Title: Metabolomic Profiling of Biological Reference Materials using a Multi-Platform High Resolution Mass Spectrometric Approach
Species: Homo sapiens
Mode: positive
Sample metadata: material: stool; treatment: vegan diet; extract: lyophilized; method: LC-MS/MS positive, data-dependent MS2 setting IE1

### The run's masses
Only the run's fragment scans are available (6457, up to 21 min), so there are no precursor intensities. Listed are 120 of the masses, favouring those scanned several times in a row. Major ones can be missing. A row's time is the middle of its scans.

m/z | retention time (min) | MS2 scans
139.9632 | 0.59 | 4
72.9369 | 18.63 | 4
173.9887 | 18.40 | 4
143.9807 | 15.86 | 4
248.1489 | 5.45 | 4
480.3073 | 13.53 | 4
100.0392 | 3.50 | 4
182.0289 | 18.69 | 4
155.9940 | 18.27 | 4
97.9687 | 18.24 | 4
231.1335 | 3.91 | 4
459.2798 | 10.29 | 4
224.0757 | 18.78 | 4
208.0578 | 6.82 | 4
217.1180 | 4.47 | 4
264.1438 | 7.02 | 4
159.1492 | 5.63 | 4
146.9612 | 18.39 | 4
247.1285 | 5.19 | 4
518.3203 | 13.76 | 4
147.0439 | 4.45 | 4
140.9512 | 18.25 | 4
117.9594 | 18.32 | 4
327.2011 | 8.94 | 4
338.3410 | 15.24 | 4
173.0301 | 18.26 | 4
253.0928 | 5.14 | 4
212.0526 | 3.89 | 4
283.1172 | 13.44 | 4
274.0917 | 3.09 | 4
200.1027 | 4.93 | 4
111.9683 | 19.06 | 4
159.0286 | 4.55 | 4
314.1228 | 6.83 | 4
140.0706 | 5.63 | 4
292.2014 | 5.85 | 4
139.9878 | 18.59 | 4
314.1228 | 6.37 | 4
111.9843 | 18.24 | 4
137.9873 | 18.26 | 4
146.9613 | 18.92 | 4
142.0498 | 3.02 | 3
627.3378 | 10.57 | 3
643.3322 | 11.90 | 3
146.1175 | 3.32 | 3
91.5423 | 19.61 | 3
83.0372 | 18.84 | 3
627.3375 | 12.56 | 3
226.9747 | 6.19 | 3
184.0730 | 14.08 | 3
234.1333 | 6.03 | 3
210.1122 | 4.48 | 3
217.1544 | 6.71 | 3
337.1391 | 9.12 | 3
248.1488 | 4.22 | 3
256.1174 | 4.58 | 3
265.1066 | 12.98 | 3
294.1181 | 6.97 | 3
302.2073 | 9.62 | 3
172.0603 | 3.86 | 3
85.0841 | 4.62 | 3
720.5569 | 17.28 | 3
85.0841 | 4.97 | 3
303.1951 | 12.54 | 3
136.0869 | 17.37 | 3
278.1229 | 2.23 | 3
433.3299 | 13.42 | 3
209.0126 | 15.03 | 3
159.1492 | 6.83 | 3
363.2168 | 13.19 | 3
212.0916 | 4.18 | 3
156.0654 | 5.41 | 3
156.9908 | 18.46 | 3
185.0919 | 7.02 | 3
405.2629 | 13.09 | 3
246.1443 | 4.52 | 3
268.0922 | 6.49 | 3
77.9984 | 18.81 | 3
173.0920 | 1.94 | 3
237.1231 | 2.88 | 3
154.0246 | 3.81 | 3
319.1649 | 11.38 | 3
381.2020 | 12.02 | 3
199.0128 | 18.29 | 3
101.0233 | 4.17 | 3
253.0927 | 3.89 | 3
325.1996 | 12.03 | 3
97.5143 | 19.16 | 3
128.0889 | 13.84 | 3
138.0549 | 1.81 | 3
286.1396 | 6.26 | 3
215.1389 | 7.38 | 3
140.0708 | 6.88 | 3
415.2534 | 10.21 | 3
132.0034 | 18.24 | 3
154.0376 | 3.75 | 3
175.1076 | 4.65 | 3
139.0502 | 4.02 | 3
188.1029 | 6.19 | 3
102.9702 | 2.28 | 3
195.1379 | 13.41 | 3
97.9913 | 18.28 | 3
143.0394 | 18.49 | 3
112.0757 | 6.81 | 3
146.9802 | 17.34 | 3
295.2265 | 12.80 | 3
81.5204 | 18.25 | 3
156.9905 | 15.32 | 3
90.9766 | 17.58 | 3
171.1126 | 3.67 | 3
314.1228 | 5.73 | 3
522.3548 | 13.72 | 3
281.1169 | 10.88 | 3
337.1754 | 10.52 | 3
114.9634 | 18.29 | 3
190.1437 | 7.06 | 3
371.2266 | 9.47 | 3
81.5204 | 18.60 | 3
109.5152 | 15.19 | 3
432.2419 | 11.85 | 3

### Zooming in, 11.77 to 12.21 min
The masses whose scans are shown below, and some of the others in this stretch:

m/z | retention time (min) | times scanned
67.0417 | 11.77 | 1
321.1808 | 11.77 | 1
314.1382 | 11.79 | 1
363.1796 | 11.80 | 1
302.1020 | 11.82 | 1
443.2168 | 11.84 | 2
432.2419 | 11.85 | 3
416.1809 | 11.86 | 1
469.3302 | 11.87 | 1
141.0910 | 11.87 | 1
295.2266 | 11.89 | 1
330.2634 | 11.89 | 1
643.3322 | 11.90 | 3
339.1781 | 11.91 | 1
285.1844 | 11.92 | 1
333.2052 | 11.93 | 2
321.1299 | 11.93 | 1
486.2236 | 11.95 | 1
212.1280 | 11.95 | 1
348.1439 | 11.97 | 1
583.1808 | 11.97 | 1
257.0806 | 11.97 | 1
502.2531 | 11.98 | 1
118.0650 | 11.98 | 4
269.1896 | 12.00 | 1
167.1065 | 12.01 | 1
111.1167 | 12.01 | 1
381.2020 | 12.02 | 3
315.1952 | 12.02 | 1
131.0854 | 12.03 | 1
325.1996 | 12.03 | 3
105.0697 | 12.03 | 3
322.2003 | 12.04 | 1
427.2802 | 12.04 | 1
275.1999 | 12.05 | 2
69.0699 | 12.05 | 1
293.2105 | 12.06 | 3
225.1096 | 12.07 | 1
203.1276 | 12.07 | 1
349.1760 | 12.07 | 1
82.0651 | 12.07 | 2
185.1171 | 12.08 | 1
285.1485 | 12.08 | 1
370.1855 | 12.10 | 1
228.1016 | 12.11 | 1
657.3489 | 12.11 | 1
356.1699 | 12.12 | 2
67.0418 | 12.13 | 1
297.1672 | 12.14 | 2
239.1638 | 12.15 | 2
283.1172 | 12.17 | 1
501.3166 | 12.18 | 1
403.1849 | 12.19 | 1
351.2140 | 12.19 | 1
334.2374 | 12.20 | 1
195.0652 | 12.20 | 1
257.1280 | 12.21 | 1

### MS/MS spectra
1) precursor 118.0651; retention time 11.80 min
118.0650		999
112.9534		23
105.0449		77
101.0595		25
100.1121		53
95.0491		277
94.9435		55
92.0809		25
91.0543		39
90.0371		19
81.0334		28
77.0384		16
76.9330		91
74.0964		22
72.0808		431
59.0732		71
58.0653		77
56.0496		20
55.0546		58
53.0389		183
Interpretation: Composition C8H8N+; not identified further.

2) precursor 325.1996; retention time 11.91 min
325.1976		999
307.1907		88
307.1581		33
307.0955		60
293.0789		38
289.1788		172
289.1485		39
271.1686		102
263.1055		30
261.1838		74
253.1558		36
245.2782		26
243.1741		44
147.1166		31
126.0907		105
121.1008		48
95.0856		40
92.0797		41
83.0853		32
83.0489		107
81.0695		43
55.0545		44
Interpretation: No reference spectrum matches. No formula scored well. Mass differences fit 2 H2O to 289.1788, 3 H2O to 271.1686, CH2O2 + H2O to 261.1838. Low-mass fragments fit 147.1166 C11H15+, 121.1008 C9H13+, 95.0856 C7H11+, 83.0853 C6H11+, 83.0489 C5H7O+, 81.0695 C6H9+, 55.0545 C4H7+.

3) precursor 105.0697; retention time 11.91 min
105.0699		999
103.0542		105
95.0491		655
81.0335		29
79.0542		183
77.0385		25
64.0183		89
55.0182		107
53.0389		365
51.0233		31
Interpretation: Composition C8H9+; not identified further.

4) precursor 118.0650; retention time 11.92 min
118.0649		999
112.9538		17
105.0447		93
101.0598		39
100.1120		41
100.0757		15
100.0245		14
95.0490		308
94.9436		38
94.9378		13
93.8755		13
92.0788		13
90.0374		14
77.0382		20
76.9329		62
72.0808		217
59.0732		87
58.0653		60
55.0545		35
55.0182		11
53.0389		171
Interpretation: Composition C8H8N+; not identified further.

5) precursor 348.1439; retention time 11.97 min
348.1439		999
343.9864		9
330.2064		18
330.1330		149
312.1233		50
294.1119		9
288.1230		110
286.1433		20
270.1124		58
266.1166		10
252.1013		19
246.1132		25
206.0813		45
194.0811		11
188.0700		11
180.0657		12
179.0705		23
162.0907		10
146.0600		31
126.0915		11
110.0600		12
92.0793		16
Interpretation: Composition C18H22NO6+; not identified further.
Fragment ions:
m/z 110.0600 C6H8NO+
m/z 126.0915 C7H12NO+
m/z 146.0600 C9H8NO+
m/z 162.0907 C10H12NO+
m/z 179.0705 C10H11O3+
m/z 180.0657 C9H10NO3+
m/z 188.0700 C11H10NO2+
m/z 194.0811 C10H12NO3+
m/z 206.0813 C11H12NO3+
m/z 246.1132 C14H16NO3+
m/z 252.1013 C16H14NO2+
m/z 266.1166 C17H16NO2+
m/z 270.1124 C16H16NO3+ (C2H6O3 lost)
m/z 286.1433 C17H20NO3+ (CH2O3 lost)
m/z 288.1230 C16H18NO4+ (C2H4O2 lost)
m/z 294.1119 C18H16NO3+ (3 H2O lost)
m/z 312.1233 C18H18NO4+ (2 H2O lost)
m/z 330.1330 C18H20NO5+ (H2O lost)
m/z 348.1439 C18H22NO6+ (precursor)

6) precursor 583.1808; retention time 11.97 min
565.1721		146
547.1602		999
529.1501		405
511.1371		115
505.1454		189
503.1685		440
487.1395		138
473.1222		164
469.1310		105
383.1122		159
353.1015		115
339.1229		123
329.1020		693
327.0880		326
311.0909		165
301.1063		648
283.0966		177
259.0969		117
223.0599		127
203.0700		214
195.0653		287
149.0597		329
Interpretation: Composition C30H31O12+; not identified further.
Fragment ions:
m/z 149.0597 C9H9O2+
m/z 195.0653 C10H11O4+
m/z 203.0700 C12H11O3+
m/z 223.0599 C11H11O5+
m/z 259.0969 C15H15O4+
m/z 283.0966 C17H15O4+
m/z 301.1063 C17H17O5+
m/z 311.0909 C18H15O5+
m/z 329.1020 C18H17O6+
m/z 339.1229 C20H19O5+
m/z 353.1015 C20H17O6+
m/z 383.1122 C21H19O7+
m/z 473.1222 C27H21O8+
m/z 487.1395 C28H23O8+
m/z 503.1685 C29H27O8+ (CH4O4 lost)
m/z 511.1371 C30H23O8+
m/z 529.1501 C30H25O9+ (3 H2O lost)
m/z 547.1602 C30H27O10+ (2 H2O lost)
m/z 565.1721 C30H29O11+ (H2O lost)

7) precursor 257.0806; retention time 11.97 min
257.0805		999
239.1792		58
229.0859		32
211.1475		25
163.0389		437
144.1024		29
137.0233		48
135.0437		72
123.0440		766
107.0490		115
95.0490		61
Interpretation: Level 3: C15H12O4 | [M+H]+ | Dihydrodaidzein or isomer | O=C1c2ccc(O)cc2OCC1c1ccc(O)cc1. Belongs to Isoflavonoids.
Fragment ions:
m/z 95.0490 C6H7O+
m/z 107.0490 C7H7O+
m/z 123.0440 C7H7O2+
m/z 135.0437 C8H7O2+
m/z 137.0233 C7H5O3+
m/z 163.0389 C9H7O3+ (C6H6O lost)
m/z 229.0859 C14H13O3+ (CO lost)
m/z 257.0805 C15H13O4+ (precursor)

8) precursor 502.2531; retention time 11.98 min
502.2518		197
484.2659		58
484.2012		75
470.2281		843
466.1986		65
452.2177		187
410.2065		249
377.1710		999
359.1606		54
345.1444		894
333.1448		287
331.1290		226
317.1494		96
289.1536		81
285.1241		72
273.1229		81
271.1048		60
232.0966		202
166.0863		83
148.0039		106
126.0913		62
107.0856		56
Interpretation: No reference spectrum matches. No formula scored well. Mass differences fit CH4O to 470.2281. Low-mass fragments fit 126.0913 C7H12NO+, 107.0856 C8H11+.

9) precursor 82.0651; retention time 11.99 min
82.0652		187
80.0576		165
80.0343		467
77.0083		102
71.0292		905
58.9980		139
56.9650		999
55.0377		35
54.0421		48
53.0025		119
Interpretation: Composition C5H8N+; not identified further. This ion alone may not settle the call. Some main peaks are unassigned, so the spectrum may be mixed.

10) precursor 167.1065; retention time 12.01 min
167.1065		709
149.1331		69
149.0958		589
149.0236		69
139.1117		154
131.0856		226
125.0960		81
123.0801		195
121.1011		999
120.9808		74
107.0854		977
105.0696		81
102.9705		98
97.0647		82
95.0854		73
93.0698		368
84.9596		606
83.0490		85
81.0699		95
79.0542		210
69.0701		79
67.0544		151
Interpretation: Composition C10H15O2+; not identified further.
Fragment ions:
m/z 67.0544 C5H7+
m/z 69.0701 C5H9+ (C5H6O2 lost)
m/z 79.0542 C6H7+ (C4H8O2 lost)
m/z 81.0699 C6H9+ (C4H6O2 lost)
m/z 83.0490 C5H7O+ (C5H8O lost)
m/z 93.0698 C7H9+ (C3H6O2 lost)
m/z 95.0854 C7H11+ (C3H4O2 lost)
m/z 97.0647 C6H9O+ (C4H6O lost)
m/z 105.0696 C8H9+ (C2H6O2 lost)
m/z 107.0854 C8H11+ (C2H4O2 lost)
m/z 121.1011 C9H13+ (CH2O2 lost)
m/z 123.0801 C8H11O+ (C2H4O lost)
m/z 125.0960 C8H13O+ (C2H2O lost)
m/z 131.0856 C10H11+ (2 H2O lost)
m/z 139.1117 C9H15O+ (CO lost)
m/z 149.0958 C10H13O+ (H2O lost)
m/z 167.1065 C10H15O2+ (precursor)

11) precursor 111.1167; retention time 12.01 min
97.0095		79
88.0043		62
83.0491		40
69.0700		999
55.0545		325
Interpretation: Composition C8H15+; not identified further.
Fragment ions:
m/z 55.0545 C4H7+ (C4H8 lost)
m/z 69.0700 C5H9+ (C3H6 lost)

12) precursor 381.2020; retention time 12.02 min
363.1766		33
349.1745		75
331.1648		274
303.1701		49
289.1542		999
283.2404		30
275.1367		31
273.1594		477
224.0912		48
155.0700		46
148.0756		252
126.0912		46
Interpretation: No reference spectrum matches. Formula candidates: C19H29N2O6+, score 0.51. If right, neutral C19H28N2O6, [M+H]+. If C19H29N2O6+: assigned ions: 349.1745 C18H25N2O5+, 331.1648 C18H23N2O4+, 303.1701 C17H23N2O3+, 289.1542 C16H21N2O3+, 273.1594 C16H21N2O2+, 224.0912 C11H14NO4+, 155.0700 C8H11O3+, 148.0756 C9H10NO+, 126.0912 C7H12NO+.

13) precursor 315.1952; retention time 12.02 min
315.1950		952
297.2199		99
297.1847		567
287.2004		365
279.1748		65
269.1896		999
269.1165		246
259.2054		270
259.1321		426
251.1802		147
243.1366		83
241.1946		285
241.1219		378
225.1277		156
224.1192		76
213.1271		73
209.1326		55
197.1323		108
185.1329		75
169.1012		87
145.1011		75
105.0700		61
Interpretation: Composition C20H27O3+; not identified further.
Fragment ions:
m/z 105.0700 C8H9+
m/z 145.1011 C11H13+
m/z 169.1012 C13H13+
m/z 185.1329 C14H17+
m/z 197.1323 C15H17+
m/z 209.1326 C16H17+
m/z 213.1271 C15H17O+
m/z 225.1277 C16H17O+ (C4H10O2 lost)
m/z 241.1219 C16H17O2+ (C4H10O lost)
m/z 241.1946 C18H25+ (C2H2O3 lost)
m/z 251.1802 C19H23+ (CH2O2 + H2O lost)
m/z 259.1321 C16H19O3+ (C4H8 lost)
m/z 259.2054 C18H27O+ (C2O2 lost)
m/z 269.1896 C19H25O+ (CH2O2 lost)
m/z 279.1748 C20H23O+ (2 H2O lost)
m/z 287.2004 C19H27O2+ (CO lost)
m/z 297.1847 C20H25O2+ (H2O lost)
m/z 315.1950 C20H27O3+ (precursor)

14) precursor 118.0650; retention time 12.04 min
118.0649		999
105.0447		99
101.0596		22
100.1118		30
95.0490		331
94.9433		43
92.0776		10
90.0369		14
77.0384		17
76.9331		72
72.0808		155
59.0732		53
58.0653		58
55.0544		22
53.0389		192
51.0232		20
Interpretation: Composition C8H8N+; not identified further.

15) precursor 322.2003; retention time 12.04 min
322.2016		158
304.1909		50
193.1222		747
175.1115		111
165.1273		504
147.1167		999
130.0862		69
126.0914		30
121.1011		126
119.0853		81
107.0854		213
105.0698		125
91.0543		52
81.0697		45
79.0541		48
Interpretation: Composition C18H28NO4+; not identified further.
Fragment ions:
m/z 79.0541 C6H7+
m/z 81.0697 C6H9+
m/z 91.0543 C7H7+
m/z 105.0698 C8H9+
m/z 107.0854 C8H11+
m/z 119.0853 C9H11+
m/z 121.1011 C9H13+
m/z 130.0862 C6H12NO2+
m/z 147.1167 C11H15+
m/z 165.1273 C11H17O+
m/z 175.1115 C12H15O+
m/z 193.1222 C12H17O2+
m/z 304.1909 C18H26NO3+ (H2O lost)
m/z 322.2016 C18H28NO4+ (precursor)

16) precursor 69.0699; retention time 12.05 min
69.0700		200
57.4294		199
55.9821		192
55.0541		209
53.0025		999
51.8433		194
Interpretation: Composition C5H9+; not identified further. Possibly formed in the source.

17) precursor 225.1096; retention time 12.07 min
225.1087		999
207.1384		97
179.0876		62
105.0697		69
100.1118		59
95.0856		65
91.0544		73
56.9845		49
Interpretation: Composition C10H18NaO4+; not identified further. This ion alone may not settle the call.

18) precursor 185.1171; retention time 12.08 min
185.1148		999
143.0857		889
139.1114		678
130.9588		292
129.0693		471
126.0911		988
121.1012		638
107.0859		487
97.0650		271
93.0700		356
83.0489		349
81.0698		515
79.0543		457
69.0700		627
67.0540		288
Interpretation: Composition C10H17O3+; not identified further. Class: Lactones.
Fragment ions:
m/z 67.0540 C5H7+
m/z 69.0700 C5H9+
m/z 79.0543 C6H7+
m/z 81.0698 C6H9+
m/z 83.0489 C5H7O+
m/z 93.0700 C7H9+ (C3H8O3 lost)
m/z 97.0650 C6H9O+ (C4H8O2 lost)
m/z 107.0859 C8H11+ (C2H6O3 lost)
m/z 121.1012 C9H13+ (CH2O2 + H2O lost)
m/z 139.1114 C9H15O+ (CH2O2 lost)

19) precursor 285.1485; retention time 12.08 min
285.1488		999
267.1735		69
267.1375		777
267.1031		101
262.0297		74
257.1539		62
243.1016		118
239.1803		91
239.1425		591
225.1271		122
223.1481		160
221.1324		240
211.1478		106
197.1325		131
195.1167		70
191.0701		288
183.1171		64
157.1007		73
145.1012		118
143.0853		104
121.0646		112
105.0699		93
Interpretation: Composition C18H21O3+; not identified further.
Fragment ions:
m/z 105.0699 C8H9+
m/z 121.0646 C8H9O+
m/z 143.0853 C11H11+
m/z 145.1012 C11H13+
m/z 157.1007 C12H13+
m/z 183.1171 C14H15+
m/z 191.0701 C11H11O3+ (C7H10 lost)
m/z 195.1167 C15H15+ (C3H6O3 lost)
m/z 197.1325 C15H17+ (C3H4O3 lost)
m/z 211.1478 C16H19+ (C2H2O3 lost)
m/z 221.1324 C17H17+ (CH2O2 + H2O lost)
m/z 223.1481 C17H19+ (CH2O3 lost)
m/z 225.1271 C16H17O+ (C2H4O2 lost)
m/z 239.1425 C17H19O+ (CH2O2 lost)
m/z 243.1016 C15H15O3+ (C3H6 lost)
m/z 257.1539 C17H21O2+ (CO lost)
m/z 267.1375 C18H19O2+ (H2O lost)
m/z 285.1488 C18H21O3+ (precursor)

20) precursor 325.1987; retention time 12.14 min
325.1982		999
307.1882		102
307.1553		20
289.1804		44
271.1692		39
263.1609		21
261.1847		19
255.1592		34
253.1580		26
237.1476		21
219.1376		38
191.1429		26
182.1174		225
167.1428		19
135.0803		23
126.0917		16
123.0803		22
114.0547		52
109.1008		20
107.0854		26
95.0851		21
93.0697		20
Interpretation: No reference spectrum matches. No formula scored well. Mass differences fit H2O to 307.1882. Low-mass fragments fit 167.1428 C11H19O+, 126.0917 C7H12NO+, 123.0803 C8H11O+, 114.0547 C5H8NO2+, 109.1008 C8H13+, 107.0854 C8H11+, 95.0851 C7H11+, 93.0697 C7H9+.

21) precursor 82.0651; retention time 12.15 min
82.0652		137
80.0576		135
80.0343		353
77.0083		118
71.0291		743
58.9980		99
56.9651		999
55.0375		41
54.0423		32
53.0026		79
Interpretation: Composition C5H8N+; not identified further. This ion alone may not settle the call. Some main peaks are unassigned, so the spectrum may be mixed.

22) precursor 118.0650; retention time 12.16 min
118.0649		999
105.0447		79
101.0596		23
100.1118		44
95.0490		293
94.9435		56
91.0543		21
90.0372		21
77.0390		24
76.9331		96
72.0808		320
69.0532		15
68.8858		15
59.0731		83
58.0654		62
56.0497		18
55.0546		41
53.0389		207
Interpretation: Composition C8H8N+; not identified further.

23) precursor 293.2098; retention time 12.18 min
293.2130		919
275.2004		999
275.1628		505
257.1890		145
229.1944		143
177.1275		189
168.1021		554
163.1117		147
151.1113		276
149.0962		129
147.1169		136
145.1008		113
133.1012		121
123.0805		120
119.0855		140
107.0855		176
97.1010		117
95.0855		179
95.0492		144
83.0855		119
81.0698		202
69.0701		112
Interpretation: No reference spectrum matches. No formula scored well. Mass differences fit H2O to 275.2004, 2 H2O to 257.1890, CH2O2 + H2O to 229.1944. Low-mass fragments fit 163.1117 C11H15O+, 151.1113 C10H15O+, 149.0962 C10H13O+, 147.1169 C11H15+, 145.1008 C11H13+, 133.1012 C10H13+, 123.0805 C8H11O+, 119.0855 C9H11+, 107.0855 C8H11+, 97.1010 C7H13+, 95.0855 C7H11+, 95.0492 C6H7O+, 83.0855 C6H11+, 81.0698 C6H9+, 69.0701 C5H9+.

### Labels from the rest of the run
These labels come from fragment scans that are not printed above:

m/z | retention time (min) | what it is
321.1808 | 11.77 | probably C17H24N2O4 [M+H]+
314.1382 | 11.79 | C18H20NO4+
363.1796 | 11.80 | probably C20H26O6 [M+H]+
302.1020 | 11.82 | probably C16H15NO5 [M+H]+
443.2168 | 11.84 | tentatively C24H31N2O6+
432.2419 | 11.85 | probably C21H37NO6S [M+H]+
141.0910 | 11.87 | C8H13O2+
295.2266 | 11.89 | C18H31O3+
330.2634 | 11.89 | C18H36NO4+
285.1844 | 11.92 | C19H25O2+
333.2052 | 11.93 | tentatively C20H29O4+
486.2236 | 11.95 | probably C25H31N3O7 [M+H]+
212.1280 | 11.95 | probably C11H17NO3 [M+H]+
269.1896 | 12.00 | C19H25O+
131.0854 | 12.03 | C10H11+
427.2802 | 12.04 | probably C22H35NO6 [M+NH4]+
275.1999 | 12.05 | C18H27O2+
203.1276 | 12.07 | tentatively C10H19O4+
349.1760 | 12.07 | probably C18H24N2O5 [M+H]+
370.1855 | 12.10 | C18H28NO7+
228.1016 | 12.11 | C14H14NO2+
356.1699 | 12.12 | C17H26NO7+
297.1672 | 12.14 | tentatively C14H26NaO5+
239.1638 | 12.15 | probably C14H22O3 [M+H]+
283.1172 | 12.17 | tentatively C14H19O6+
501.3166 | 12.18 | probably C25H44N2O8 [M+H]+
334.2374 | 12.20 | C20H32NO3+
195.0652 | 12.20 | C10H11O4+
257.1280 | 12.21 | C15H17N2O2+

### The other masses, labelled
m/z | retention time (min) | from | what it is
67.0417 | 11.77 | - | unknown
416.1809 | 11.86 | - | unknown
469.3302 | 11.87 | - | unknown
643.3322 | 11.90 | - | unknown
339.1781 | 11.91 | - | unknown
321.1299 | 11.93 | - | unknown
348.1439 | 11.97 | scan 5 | C18H22NO6+
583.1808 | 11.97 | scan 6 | C30H31O12+
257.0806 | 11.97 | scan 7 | tentatively Dihydrodaidzein or an isomer, C15H12O4 [M+H]+
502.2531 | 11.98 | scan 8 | unknown
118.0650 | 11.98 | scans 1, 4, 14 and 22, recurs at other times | probably C8H8N+ (perhaps background, or a peak's tail)
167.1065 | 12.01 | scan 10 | C10H15O2+
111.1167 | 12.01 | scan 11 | C8H15+
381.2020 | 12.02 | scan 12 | unknown
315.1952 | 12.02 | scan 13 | C20H27O3+
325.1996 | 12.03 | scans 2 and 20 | unknown
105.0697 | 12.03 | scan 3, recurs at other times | probably C8H9+ (perhaps background, or a peak's tail)
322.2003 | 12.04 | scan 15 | C18H28NO4+
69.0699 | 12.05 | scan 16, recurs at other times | probably C5H9+ (perhaps background, or a peak's tail)
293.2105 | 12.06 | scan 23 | unknown
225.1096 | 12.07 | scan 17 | probably C10H18NaO4+
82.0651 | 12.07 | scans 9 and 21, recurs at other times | probably C5H8N+ (the spectrum may be mixed) (perhaps background, or a peak's tail)
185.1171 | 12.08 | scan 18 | C10H17O3+
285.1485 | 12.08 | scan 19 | C18H21O3+
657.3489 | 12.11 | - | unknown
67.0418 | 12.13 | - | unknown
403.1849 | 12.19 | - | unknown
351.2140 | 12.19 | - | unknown